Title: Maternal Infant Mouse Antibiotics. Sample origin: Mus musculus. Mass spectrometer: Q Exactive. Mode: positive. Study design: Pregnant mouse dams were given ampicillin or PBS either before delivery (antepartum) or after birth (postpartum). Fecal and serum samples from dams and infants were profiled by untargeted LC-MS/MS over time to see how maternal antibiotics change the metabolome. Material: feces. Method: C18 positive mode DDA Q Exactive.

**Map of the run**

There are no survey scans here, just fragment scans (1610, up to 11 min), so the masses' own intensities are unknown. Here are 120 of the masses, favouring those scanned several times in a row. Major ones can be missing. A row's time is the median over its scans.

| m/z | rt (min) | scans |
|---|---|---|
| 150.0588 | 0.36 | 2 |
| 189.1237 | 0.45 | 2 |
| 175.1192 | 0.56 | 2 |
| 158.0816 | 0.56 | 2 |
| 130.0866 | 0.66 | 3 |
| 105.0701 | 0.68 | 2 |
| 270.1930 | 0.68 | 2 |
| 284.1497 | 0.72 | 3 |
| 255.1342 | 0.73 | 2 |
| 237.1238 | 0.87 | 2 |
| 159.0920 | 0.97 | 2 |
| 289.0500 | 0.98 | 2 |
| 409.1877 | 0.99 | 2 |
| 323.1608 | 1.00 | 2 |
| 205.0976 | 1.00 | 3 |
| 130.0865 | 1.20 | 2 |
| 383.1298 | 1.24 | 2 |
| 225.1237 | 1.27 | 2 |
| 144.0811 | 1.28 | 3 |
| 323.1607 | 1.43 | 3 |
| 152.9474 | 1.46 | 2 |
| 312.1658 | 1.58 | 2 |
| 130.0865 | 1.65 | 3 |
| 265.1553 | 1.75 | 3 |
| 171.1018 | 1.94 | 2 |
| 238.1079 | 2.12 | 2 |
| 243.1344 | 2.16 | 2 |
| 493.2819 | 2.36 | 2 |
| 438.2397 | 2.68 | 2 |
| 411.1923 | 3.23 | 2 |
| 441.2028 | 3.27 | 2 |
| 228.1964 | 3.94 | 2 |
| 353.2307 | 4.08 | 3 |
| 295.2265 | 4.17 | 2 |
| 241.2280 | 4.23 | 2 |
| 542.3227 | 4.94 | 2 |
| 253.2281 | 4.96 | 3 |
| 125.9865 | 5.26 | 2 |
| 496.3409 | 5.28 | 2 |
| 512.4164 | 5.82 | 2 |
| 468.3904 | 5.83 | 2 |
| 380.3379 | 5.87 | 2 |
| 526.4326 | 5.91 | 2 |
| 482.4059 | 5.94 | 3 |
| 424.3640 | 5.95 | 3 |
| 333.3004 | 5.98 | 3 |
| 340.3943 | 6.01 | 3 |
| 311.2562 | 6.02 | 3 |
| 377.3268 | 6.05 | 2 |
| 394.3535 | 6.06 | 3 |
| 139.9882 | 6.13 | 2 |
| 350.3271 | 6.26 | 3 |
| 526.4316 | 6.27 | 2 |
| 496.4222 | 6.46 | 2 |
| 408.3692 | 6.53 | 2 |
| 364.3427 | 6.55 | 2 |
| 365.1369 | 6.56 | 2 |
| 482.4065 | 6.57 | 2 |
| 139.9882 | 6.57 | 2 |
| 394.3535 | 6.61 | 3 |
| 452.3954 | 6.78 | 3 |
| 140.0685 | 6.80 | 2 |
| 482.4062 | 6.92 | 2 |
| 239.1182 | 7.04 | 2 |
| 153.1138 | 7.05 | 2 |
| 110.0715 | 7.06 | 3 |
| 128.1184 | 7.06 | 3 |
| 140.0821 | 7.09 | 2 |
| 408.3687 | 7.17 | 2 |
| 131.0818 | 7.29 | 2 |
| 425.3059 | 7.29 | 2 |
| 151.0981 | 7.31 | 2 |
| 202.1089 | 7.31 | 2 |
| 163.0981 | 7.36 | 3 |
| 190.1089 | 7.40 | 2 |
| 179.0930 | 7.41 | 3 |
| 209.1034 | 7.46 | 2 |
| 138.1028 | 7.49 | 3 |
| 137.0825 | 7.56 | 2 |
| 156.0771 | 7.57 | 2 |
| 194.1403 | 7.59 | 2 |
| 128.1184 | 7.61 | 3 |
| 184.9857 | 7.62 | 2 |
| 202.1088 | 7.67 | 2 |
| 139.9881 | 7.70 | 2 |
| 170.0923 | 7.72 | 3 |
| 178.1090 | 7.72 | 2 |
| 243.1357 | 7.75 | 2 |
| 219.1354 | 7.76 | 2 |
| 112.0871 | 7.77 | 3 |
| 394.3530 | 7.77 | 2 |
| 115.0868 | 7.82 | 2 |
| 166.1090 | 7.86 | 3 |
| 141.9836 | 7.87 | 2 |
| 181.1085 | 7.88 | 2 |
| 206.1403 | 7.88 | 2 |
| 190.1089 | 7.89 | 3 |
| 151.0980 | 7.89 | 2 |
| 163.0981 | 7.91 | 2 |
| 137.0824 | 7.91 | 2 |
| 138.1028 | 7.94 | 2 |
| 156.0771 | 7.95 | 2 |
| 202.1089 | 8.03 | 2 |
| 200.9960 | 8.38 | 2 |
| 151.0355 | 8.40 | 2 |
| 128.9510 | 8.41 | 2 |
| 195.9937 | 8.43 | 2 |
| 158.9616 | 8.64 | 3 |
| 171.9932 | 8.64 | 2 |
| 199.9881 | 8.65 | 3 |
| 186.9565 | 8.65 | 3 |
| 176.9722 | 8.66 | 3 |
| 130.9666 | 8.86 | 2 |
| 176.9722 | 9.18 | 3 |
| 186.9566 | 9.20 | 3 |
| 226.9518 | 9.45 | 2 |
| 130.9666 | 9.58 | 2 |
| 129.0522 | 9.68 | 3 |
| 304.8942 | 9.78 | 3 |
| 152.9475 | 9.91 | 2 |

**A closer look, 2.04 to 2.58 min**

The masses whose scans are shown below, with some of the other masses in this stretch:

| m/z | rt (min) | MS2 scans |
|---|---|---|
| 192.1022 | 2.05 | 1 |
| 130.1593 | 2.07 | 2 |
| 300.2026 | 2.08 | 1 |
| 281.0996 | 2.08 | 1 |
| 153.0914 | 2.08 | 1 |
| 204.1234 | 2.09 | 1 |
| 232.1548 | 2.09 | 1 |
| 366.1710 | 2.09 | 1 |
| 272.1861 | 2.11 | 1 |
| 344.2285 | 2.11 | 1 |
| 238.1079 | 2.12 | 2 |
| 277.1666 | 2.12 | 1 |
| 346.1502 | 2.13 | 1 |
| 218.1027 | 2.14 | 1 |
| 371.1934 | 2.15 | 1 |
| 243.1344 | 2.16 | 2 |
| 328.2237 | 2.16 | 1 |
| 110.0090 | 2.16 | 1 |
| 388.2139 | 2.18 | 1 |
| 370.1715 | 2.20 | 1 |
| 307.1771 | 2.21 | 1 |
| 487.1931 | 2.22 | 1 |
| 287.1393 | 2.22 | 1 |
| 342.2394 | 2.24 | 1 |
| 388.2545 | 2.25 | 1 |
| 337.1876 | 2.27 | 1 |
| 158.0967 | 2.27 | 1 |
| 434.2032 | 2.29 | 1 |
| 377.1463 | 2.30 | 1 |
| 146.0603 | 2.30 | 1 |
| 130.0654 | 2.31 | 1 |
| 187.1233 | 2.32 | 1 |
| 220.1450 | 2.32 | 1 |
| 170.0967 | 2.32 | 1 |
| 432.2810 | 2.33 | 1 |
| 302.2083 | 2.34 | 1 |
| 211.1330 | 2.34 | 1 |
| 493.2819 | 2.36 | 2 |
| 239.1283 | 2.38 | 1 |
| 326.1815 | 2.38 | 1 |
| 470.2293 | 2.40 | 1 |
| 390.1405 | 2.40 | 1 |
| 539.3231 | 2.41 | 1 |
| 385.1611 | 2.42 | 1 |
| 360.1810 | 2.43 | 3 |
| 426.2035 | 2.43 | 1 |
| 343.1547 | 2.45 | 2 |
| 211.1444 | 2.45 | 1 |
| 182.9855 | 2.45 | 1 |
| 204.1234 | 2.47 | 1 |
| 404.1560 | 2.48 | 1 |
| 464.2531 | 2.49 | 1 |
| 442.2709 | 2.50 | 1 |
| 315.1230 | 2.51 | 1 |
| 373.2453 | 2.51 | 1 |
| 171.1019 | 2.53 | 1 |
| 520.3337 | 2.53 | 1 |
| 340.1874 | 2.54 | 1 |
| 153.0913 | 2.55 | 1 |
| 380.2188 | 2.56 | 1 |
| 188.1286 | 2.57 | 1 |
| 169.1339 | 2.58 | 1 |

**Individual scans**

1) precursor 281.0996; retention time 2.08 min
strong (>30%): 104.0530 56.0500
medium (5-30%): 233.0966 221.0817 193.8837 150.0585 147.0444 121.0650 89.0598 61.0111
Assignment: [M+H]+ of C10H20N2O3S2; probably H-met-met-oh, CSCCC(N)C(=O)NC(CCSC)C(=O)O or a near isomer. Confidence 0.75.
Annotated peaks:
- 56.0500 = C3H6N+
- 61.0111 = C2H5S+
- 89.0598 = C4H9O2+
- 104.0530 = C4H10NS+
- 121.0650 = C8H9O+
- 147.0444 = C9H7O2+
- 150.0585 = C5H12NO2S+
- 233.0966 = C9H17N2O3S+ (loss of CH4S)

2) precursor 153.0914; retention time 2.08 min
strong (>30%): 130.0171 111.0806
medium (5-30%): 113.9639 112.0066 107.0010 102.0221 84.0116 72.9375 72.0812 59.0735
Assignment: Likely formula C9H12O2 ([M+H]+, ion C9H13O2+). Much of the strong signal is not assigned to this ion.

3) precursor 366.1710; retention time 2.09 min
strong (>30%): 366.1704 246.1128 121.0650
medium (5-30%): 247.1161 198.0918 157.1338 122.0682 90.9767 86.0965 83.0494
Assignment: Best ion formula, uncertain: C22H24NO4+. A better scan would help confirm this. Confidence 0.76.
Annotated peaks:
- 83.0494 = C5H7O+
- 86.0965 = C5H12N+
- 121.0650 = C8H9O+
- 198.0918 = C13H12NO+
- 246.1128 = C14H16NO3+
- 366.1704 = precursor

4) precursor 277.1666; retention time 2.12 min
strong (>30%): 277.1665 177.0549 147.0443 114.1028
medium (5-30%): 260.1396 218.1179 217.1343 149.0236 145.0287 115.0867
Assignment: [M+H]+ of C14H20N4O2, probably Coumaroyl agmatine, NC(N)=NCCCCNC(=O)C=Cc1ccc(O)cc1. Confidence 0.77. Likely class: Cinnamic acids and derivatives.
Annotated peaks:
- 114.1028 = C5H12N3+ (piece *CCCCN=C(N)N)
- 115.0867 = C5H11N2O+
- 145.0287 = C9H5O2+
- 147.0443 = C9H7O2+ coumaroyl acylium
- 217.1343 = C13H17N2O+ (loss of CH4N2O)
- 218.1179 = C13H16NO2+ (piece *CCCCNC(=O)C=Cc1ccc(O)cc1)
- 260.1396 = C14H18N3O2+ (loss of NH3)
- 277.1665 = precursor
Ranked candidates for C14H20N4O2 [M+H]+:
- Coumaroyl agmatine, NC(N)=NCCCCNC(=O)C=Cc1ccc(O)cc1, p=0.77
- something else, p=0.23

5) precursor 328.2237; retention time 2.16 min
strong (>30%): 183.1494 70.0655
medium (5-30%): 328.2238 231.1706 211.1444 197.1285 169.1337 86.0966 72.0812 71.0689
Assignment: Likely formula C16H29N3O4 ([M+H]+, ion C16H30N3O4+). Confidence 0.90.
Annotated peaks:
- 70.0655 = C4H8N+
- 72.0812 = C4H10N+
- 86.0966 = C5H12N+
- 169.1337 = C9H17N2O+
- 183.1494 = C10H19N2O+
- 197.1285 = C10H17N2O2+
- 211.1444 = C11H19N2O2+
- 231.1706 = C11H23N2O3+ (loss of C5H7NO)
- 328.2238 = precursor
Ranked candidates for C16H29N3O4 [M+H]+:
- Ile-Pro-Val, CCC(C)C(N)C(=O)N1CCCC1C(=O)NC(C(=O)O)C(C)C, p=0.28
- Leu-Pro-Val, CC(C)CC(N)C(=O)N1CCCC1C(=O)NC(C(=O)O)C(C)C, p=0.10
- CCC(C)C(NC(=O)C1CCCN1C(=O)C(N)C(C)C)C(=O)O, p=0.03
- something else, p=0.59

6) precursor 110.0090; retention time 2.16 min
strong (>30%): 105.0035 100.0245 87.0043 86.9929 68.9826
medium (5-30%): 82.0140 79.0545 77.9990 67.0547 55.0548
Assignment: Likely magnesium adduct ion: MgC3H4NO2+. Confidence 0.96.

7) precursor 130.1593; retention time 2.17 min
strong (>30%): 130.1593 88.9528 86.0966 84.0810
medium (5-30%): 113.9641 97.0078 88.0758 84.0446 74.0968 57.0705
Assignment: Best ion formula, uncertain: C8H20N+. A better scan would help confirm this.

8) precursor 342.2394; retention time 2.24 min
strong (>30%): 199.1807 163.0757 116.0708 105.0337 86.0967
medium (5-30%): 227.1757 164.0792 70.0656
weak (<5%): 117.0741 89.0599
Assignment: Tentatively Ile-Ile-Pro, CCC(C)C(N)C(=O)NC(C(=O)N1CCCC1C(=O)O)C(C)CC or a related isomer (C17H31N3O4, [M+H]+). Confidence 0.52.
Annotated peaks:
- 70.0656 = C4H8N+
- 86.0967 = C5H12N+
- 105.0337 = C7H5O+
- 116.0708 = C5H10NO2+
- 163.0757 = C10H11O2+
- 199.1807 = C11H23N2O+
- 227.1757 = C12H23N2O2+
Ranked candidates for C17H31N3O4 [M+H]+:
- Ile-Ile-Pro, CCC(C)C(N)C(=O)NC(C(=O)N1CCCC1C(=O)O)C(C)CC, p=0.07
- Ile-Leu-Pro, CCC(C)C(N)C(=O)NC(CC(C)C)C(=O)N1CCCC1C(=O)O, p=0.04
- something else, p=0.89

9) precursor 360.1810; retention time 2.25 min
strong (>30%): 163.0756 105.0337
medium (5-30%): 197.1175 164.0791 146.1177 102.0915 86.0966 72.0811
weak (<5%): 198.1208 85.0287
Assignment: [M+NH4]+ of C20H22O5; best candidate, uncertain: Di(propylene glycol) dibenzoate, CC(COCC(C)OC(=O)c1ccccc1)OC(=O)c1ccccc1. Confidence 0.60.
Annotated peaks:
- 105.0337 = C7H5O+
- 163.0756 = C10H11O2+
- 197.1175 = C11H17O3+
Ranked candidates for C20H22O5 [M+NH4]+:
- Di(propylene glycol) dibenzoate, CC(COCC(C)OC(=O)c1ccccc1)OC(=O)c1ccccc1, p=0.60
- 2-(2-benzoyloxypropoxy)propyl benzoate, CC(COC(=O)c1ccccc1)OCC(C)OC(=O)c1ccccc1, p=0.14
- 2-(1-benzoyloxypropan-2-yloxy)propyl benzoate, CC(COC(=O)c1ccccc1)OC(C)COC(=O)c1ccccc1, p=0.06
- 3-(3-benzoyloxypropoxy)propyl benzoate, O=C(OCCCOCCCOC(=O)c1ccccc1)c1ccccc1, p=0.04
- something else, p=0.16

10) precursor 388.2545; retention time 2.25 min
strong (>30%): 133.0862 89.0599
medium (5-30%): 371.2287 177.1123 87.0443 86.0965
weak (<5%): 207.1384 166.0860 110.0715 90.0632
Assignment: [M+NH4]+ of C16H34O9, probably Octaethylene glycol, OCCOCCOCCOCCOCCOCCOCCOCCO. Confidence 0.89.
Annotated peaks:
- 87.0443 = C4H7O2+
- 89.0599 = C4H9O2+ (piece *CCOCCO)
- 133.0862 = C6H13O3+ (piece *CCOCCOCCO)
- 177.1123 = C8H17O4+ (piece *CCOCCOCCOCCO)
- 371.2287 = C16H35O9+ (loss of NH3)
Ranked candidates for C16H34O9 [M+NH4]+:
- Octaethylene glycol, OCCOCCOCCOCCOCCOCCOCCOCCO, p=0.89
- something else, p=0.11

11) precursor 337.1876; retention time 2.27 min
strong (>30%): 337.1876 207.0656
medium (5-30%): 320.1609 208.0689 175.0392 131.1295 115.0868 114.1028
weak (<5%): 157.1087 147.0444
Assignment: [M+H]+ of C16H24N4O4; best candidate, uncertain: Sinapoylagmatine, COc1cc(C=CC(=O)NCCCCN=C(N)N)cc(OC)c1O. Confidence 0.64.
Annotated peaks:
- 114.1028 = C5H12N3+
- 115.0868 = C5H11N2O+
- 131.1295 = C5H15N4+
- 147.0444 = C9H7O2+
- 175.0392 = C10H7O3+
- 207.0656 = C11H11O4+
- 320.1609 = C16H22N3O4+ (loss of NH3)
- 337.1876 = precursor
Ranked candidates for C16H24N4O4 [M+H]+:
- Sinapoylagmatine, COc1cc(C=CC(=O)NCCCCN=C(N)N)cc(OC)c1O, p=0.64
- something else, p=0.36

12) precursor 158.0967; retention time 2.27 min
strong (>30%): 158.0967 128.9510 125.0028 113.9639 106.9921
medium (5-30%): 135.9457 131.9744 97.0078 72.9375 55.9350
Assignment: The ion is C11H12N+. May be an in-source fragment. Much of the strong signal is not assigned to this ion.

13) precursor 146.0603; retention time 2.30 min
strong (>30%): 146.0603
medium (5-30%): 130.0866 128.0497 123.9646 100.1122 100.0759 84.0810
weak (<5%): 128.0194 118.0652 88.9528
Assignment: Best ion formula, uncertain: C9H8NO+.

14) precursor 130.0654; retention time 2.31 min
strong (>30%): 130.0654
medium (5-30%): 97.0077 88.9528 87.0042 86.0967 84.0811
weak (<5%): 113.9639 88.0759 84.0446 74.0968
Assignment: Best ion formula, uncertain: C9H8N+. May be an in-source fragment.

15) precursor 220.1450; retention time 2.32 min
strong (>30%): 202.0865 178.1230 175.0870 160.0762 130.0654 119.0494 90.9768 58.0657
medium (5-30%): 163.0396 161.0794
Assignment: Best ion formula, uncertain: C12H18N3O+. Confidence 0.70.
Annotated peaks:
- 58.0657 = C3H8N+
- 119.0494 = C8H7O+
- 130.0654 = C9H8N+ (loss of C3H10N2O)
- 160.0762 = C10H10NO+ (loss of C2H8N2)
- 175.0870 = C10H11N2O+ (loss of C2H7N)
- 178.1230 = C11H16NO+ (loss of CH2N2)

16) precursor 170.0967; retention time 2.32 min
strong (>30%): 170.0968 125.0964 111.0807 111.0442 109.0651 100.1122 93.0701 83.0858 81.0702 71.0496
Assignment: The ion is C12H12N+. Another ion of the same compound would help confirm this. Much of the strong signal is not assigned to this ion.

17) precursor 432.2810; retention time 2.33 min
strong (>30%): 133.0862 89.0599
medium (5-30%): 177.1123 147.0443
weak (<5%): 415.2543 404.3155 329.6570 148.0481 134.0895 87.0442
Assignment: [M+NH4]+ of C18H38O10, probably Nonaethylene glycol, OCCOCCOCCOCCOCCOCCOCCOCCOCCO. Confidence 0.86.
Annotated peaks:
- 87.0442 = C4H7O2+
- 89.0599 = C4H9O2+ (piece *CCOCCO)
- 133.0862 = C6H13O3+ (piece *CCOCCOCCO)
- 147.0443 = C9H7O2+
- 177.1123 = C8H17O4+ (piece *CCOCCOCCOCCO)
Ranked candidates for C18H38O10 [M+NH4]+:
- Nonaethylene glycol, OCCOCCOCCOCCOCCOCCOCCOCCOCCO, p=0.86
- something else, p=0.14

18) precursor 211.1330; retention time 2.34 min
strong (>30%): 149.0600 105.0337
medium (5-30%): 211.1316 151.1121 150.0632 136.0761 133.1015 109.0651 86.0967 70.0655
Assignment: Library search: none. No confident formula. Losses from the precursor: C2H4O2 to 151.1121. Fragments with one fitting formula: 151.1121 C10H15O+, 136.0761 C8H10NO+, 133.1015 C10H13+, 109.0651 C7H9O+, 86.0967 C5H12N+.

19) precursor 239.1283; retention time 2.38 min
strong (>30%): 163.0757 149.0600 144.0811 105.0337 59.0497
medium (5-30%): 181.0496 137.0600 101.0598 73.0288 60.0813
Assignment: Best ion formula, uncertain: C13H19O4+. Confidence 0.71.
Annotated peaks:
- 59.0497 = C3H7O+
- 73.0288 = C3H5O2+
- 101.0598 = C5H9O2+
- 105.0337 = C7H5O+
- 137.0600 = C8H9O2+
- 149.0600 = C9H9O2+ (loss of C4H10O2)
- 163.0757 = C10H11O2+ (loss of C3H8O2)
- 181.0496 = C9H9O4+ (loss of C4H10)

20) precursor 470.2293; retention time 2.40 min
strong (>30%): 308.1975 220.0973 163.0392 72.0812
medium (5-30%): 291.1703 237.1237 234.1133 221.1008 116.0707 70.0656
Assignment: Tentatively NCCCN(CCCCNC(=O)C=Cc1ccc(O)c(O)c1)C(=O)C=Cc1ccc(O)c(O)c1 or a related isomer (C25H31N3O6, [M+H]+). Confidence 0.52.
Annotated peaks:
- 70.0656 = C4H8N+
- 72.0812 = C4H10N+
- 116.0707 = C5H10NO2+
- 163.0392 = C9H7O3+
- 220.0973 = C12H14NO3+
- 234.1133 = C13H16NO3+
- 237.1237 = C12H17N2O3+
- 291.1703 = C16H23N2O3+
- 308.1975 = C16H26N3O3+

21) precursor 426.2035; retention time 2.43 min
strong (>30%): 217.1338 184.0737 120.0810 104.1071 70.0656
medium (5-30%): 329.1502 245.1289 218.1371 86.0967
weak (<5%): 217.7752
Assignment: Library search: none. Candidate ion formulas, none certain: C23H28N3O5+, score 0.77. If right, neutral C23H27N3O5, [M+H]+. If C23H28N3O5+: fragment formulas: 329.1502 C18H21N2O4+, 245.1289 C14H17N2O2+, 217.1338 C13H17N2O+, 120.0810 C8H10N+, 104.1071 C5H14NO+, 86.0967 C5H12N+, 70.0656 C4H8N+.

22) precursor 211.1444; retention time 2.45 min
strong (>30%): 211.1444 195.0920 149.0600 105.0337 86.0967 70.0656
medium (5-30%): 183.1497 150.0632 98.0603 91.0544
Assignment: The ion is C11H19N2O2+. Confidence 1.00. Likely class: Carboxylic acids and derivatives.
Annotated peaks:
- 70.0656 = C4H8N+
- 86.0967 = C5H12N+
- 91.0544 = C7H7+
- 98.0603 = C5H8NO+
- 105.0337 = C7H5O+
- 183.1497 = C10H19N2O+ (loss of CO)
- 211.1444 = precursor

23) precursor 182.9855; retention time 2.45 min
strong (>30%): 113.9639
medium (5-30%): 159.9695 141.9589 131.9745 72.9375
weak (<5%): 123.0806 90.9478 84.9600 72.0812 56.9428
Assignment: Likely inorganic or metal-containing ion. Confidence 0.80.

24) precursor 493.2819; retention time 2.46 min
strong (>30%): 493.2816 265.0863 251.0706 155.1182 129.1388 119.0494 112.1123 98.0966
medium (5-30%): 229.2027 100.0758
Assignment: Tentatively O=C1C2c3cc(ccc3OC2c2ccc(O)cc2)C2CC(O)=NCCCN1CCCCNCCCN2 or a related isomer (C28H36N4O4, [M+H]+). Confidence 0.52.
Annotated peaks:
- 98.0966 = C6H12N+
- 100.0758 = C5H10NO+
- 112.1123 = C7H14N+
- 119.0494 = C8H7O+
- 129.1388 = C7H17N2+
- 155.1182 = C8H15N2O+
- 229.2027 = C11H25N4O+
- 251.0706 = C16H11O3+
- 265.0863 = C17H13O3+
- 493.2816 = precursor
Ranked candidates for C28H36N4O4 [M+H]+:
- O=C1C2c3cc(ccc3OC2c2ccc(O)cc2)C2CC(O)=NCCCN1CCCCNCCCN2, p=0.37
- O=C1CC2NCCCCNCCCN(CCCN1)C(=O)C1c3cc2ccc3OC1c1ccc(O)cc1, p=0.08
- O=C1CC2NCCCNCCCCN(CCCN1)C(=O)C=Cc1ccc(O)c(c1)Oc1ccc2cc1, p=0.08
- O=C1CC2NCCCNCCCCN(CCCN1)C(=O)C1c3c(cccc32)OC1c1ccc(O)cc1, p=0.06
- something else, p=0.41

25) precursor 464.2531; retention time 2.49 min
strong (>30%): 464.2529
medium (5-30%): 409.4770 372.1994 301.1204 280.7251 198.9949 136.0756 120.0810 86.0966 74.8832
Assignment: Best ion formula, uncertain: C25H35N3NaO4+. Another ion of the same compound would help confirm this. Confidence 0.76.
Annotated peaks:
- 86.0966 = C5H12N+
- 120.0810 = C8H10N+
- 136.0756 = C8H10NO+
- 301.1204 = C19H18NaO2+
- 464.2529 = precursor

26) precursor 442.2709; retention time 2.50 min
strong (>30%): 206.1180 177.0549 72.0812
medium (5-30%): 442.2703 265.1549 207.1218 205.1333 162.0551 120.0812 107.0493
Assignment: Best ion formula, uncertain: C25H36N3O4+. Confidence 0.78.
Annotated peaks:
- 72.0812 = C4H10N+
- 107.0493 = C7H7O+
- 120.0812 = C8H10N+
- 162.0551 = C9H8NO2+
- 177.0549 = C10H9O3+
- 205.1333 = C12H17N2O+
- 206.1180 = C12H16NO2+
- 265.1549 = C14H21N2O3+
- 442.2703 = precursor

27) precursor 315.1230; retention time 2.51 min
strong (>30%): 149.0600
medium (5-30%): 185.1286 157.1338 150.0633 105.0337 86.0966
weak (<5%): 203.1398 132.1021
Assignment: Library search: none. No confident formula. Fragments with one fitting formula: 157.1338 C8H17N2O+, 86.0966 C5H12N+. Often a marker: 86.0966 (leucine or isoleucine immonium); isomers are possible.

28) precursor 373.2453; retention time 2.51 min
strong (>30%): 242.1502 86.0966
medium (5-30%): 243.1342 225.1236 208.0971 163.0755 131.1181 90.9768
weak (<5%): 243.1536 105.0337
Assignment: Likely formula C17H32N4O5 ([M+H]+, ion C17H33N4O5+). Confidence 0.90.
Annotated peaks:
- 86.0966 = C5H12N+
- 105.0337 = C7H5O+
- 131.1181 = C6H15N2O+
- 163.0755 = C10H11O2+
- 225.1236 = C11H17N2O3+
- 242.1502 = C11H20N3O3+
- 243.1342 = C11H19N2O4+

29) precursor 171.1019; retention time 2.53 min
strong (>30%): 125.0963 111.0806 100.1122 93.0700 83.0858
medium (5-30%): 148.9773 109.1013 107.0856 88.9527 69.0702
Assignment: Likely formula C9H14O3 ([M+H]+, ion C9H15O3+). Confidence 0.91.
Annotated peaks:
- 69.0702 = C5H9+
- 83.0858 = C6H11+ (loss of C3H4O3)
- 93.0700 = C7H9+ (loss of C2H6O3)
- 107.0856 = C8H11+ (loss of CH2O2 + H2O)
- 109.1013 = C8H13+ (loss of CH2O3)
- 111.0806 = C7H11O+ (loss of C2H4O2)
- 125.0963 = C8H13O+ (loss of CH2O2)

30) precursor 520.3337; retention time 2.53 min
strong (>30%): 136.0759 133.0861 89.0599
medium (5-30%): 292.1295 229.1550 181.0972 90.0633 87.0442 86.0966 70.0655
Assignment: Best ion formula, uncertain: C22H50NO12+. Confidence 0.79.
Annotated peaks:
- 87.0442 = C4H7O2+
- 89.0599 = C4H9O2+
- 133.0861 = C6H13O3+

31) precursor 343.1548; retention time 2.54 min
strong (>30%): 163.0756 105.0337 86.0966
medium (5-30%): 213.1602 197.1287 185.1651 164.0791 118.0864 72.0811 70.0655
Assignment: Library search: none. No confident formula. Fragments with one fitting formula: 118.0864 C5H12NO2+, 86.0966 C5H12N+, 72.0811 C4H10N+, 70.0655 C4H8N+. Often a marker: 86.0966 (leucine or isoleucine immonium); isomers are possible.

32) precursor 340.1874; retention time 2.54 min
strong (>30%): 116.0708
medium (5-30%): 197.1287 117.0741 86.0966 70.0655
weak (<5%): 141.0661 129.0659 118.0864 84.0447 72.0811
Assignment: Tentatively CCC(C)C(NC(=O)C1CCC(=O)N1)C(=O)N1CCCC1C(=O)O or a related isomer (C16H25N3O5, [M+H]+). Confidence 0.60.
Annotated peaks:
- 70.0655 = C4H8N+
- 86.0966 = C5H12N+
- 116.0708 = C5H10NO2+
- 197.1287 = C10H17N2O2+

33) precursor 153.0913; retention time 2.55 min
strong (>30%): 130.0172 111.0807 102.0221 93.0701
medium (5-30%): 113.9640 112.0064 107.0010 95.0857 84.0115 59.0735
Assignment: Likely formula C9H12O2 ([M+H]+, ion C9H13O2+). Much of the strong signal is not assigned to this ion.

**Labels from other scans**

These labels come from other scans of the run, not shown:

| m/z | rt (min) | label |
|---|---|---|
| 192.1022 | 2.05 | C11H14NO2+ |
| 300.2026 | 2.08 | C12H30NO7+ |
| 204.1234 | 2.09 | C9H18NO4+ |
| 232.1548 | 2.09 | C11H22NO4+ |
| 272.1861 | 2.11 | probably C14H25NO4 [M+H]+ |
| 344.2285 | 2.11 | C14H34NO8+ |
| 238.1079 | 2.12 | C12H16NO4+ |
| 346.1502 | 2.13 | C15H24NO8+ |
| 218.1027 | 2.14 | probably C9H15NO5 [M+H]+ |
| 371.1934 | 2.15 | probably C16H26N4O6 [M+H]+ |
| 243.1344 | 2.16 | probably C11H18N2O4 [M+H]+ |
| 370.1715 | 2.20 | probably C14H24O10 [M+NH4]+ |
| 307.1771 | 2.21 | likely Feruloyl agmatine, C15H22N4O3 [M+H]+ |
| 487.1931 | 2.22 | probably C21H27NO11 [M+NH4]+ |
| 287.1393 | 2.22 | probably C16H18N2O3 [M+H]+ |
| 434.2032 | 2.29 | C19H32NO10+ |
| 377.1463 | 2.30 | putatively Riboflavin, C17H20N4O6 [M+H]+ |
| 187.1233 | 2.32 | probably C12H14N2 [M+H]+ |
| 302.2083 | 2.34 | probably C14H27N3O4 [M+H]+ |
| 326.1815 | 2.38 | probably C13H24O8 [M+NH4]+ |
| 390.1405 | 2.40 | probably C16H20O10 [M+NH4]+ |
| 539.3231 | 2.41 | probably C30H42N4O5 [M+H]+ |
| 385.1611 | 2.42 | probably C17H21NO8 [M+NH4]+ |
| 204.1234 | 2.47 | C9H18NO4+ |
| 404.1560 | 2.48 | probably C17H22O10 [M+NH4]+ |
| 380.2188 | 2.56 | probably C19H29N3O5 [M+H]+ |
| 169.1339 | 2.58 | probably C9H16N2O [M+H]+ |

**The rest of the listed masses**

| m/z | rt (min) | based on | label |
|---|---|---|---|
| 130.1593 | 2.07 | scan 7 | tentatively C8H20N+ |
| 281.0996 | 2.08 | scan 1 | likely H-met-met-oh or an isomer, C10H20N2O3S2 [M+H]+ |
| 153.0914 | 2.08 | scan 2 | probably C9H12O2 [M+H]+ (the spectrum may be mixed) |
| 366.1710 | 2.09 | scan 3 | tentatively C22H24NO4+ |
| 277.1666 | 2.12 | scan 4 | likely Coumaroyl agmatine, C14H20N4O2 [M+H]+ |
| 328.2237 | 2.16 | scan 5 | probably C16H29N3O4 [M+H]+ |
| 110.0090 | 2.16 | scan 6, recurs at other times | probably a magnesium adduct ion (perhaps background, or a peak's tail) |
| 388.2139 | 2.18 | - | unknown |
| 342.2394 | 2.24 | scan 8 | tentatively Ile-Ile-Pro or an isomer, C17H31N3O4 [M+H]+ |
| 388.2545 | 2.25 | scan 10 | likely Octaethylene glycol, C16H34O9 [M+NH4]+, usually a lab contaminant |
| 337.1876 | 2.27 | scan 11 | tentatively Sinapoylagmatine, C16H24N4O4 [M+H]+ |
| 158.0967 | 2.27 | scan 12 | probably C11H12N+ (the spectrum may be mixed) |
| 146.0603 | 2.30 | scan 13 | tentatively C9H8NO+ |
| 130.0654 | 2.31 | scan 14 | tentatively C9H8N+ |
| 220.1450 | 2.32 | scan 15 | tentatively C12H18N3O+ |
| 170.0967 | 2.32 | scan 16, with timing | probably [M+H-NH3]+ of the molecule that gives 187.1233 (C12H14N2) |
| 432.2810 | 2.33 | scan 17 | likely Nonaethylene glycol, C18H38O10 [M+NH4]+, usually a lab contaminant |
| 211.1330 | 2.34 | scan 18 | unknown |
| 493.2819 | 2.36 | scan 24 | tentatively O=C1C2c3cc(ccc3OC2c2ccc(O)cc2)C2CC(O)=NCCCN1CCCCNCCCN2 or an isomer, C28H36N4O4 [M+H]+ |
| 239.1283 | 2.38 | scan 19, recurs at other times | tentatively C13H19O4+ (perhaps background, or a peak's tail) |
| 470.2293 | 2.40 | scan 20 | tentatively NCCCN(CCCCNC(=O)C=Cc1ccc(O)c(O)c1)C(=O)C=Cc1ccc(O)c(O)c1 or an isomer, C25H31N3O6 [M+H]+ |
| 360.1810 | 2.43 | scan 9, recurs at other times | tentatively Di(propylene glycol) dibenzoate, C20H22O5 [M+NH4]+, usually a lab contaminant (perhaps background, or a peak's tail) |
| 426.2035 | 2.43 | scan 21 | unknown |
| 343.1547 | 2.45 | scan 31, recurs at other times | unknown (perhaps background, or a peak's tail) |
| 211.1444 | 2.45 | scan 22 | C11H19N2O2+ |
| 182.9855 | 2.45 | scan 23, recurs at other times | probably an inorganic or metal-containing ion (perhaps background, or a peak's tail) |
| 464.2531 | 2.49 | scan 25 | tentatively C25H35N3NaO4+ |
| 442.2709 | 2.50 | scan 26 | tentatively C25H36N3O4+ |
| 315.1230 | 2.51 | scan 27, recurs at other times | unknown (perhaps background, or a peak's tail) |
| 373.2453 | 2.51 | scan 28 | probably C17H32N4O5 [M+H]+ |
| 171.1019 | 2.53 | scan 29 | probably C9H14O3 [M+H]+ |
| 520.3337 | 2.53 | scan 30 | tentatively C22H50NO12+ |
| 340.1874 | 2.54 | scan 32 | tentatively CCC(C)C(NC(=O)C1CCC(=O)N1)C(=O)N1CCCC1C(=O)O or an isomer, C16H25N3O5 [M+H]+ |
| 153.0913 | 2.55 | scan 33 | probably C9H12O2 [M+H]+ (the spectrum may be mixed) |
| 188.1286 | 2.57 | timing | probably [M+NH4]+ of the molecule that gives 171.1019 (C9H14O3) |

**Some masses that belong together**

- At 2.32 min, 2 masses probably come from one molecule, C12H14N2: 187.1233 [M+H]+ and 170.0967 [M+H-NH3]+.
- At 2.53 min, 2 masses probably come from one molecule, C9H14O3: 171.1019 [M+H]+ and 188.1286 [M+NH4]+.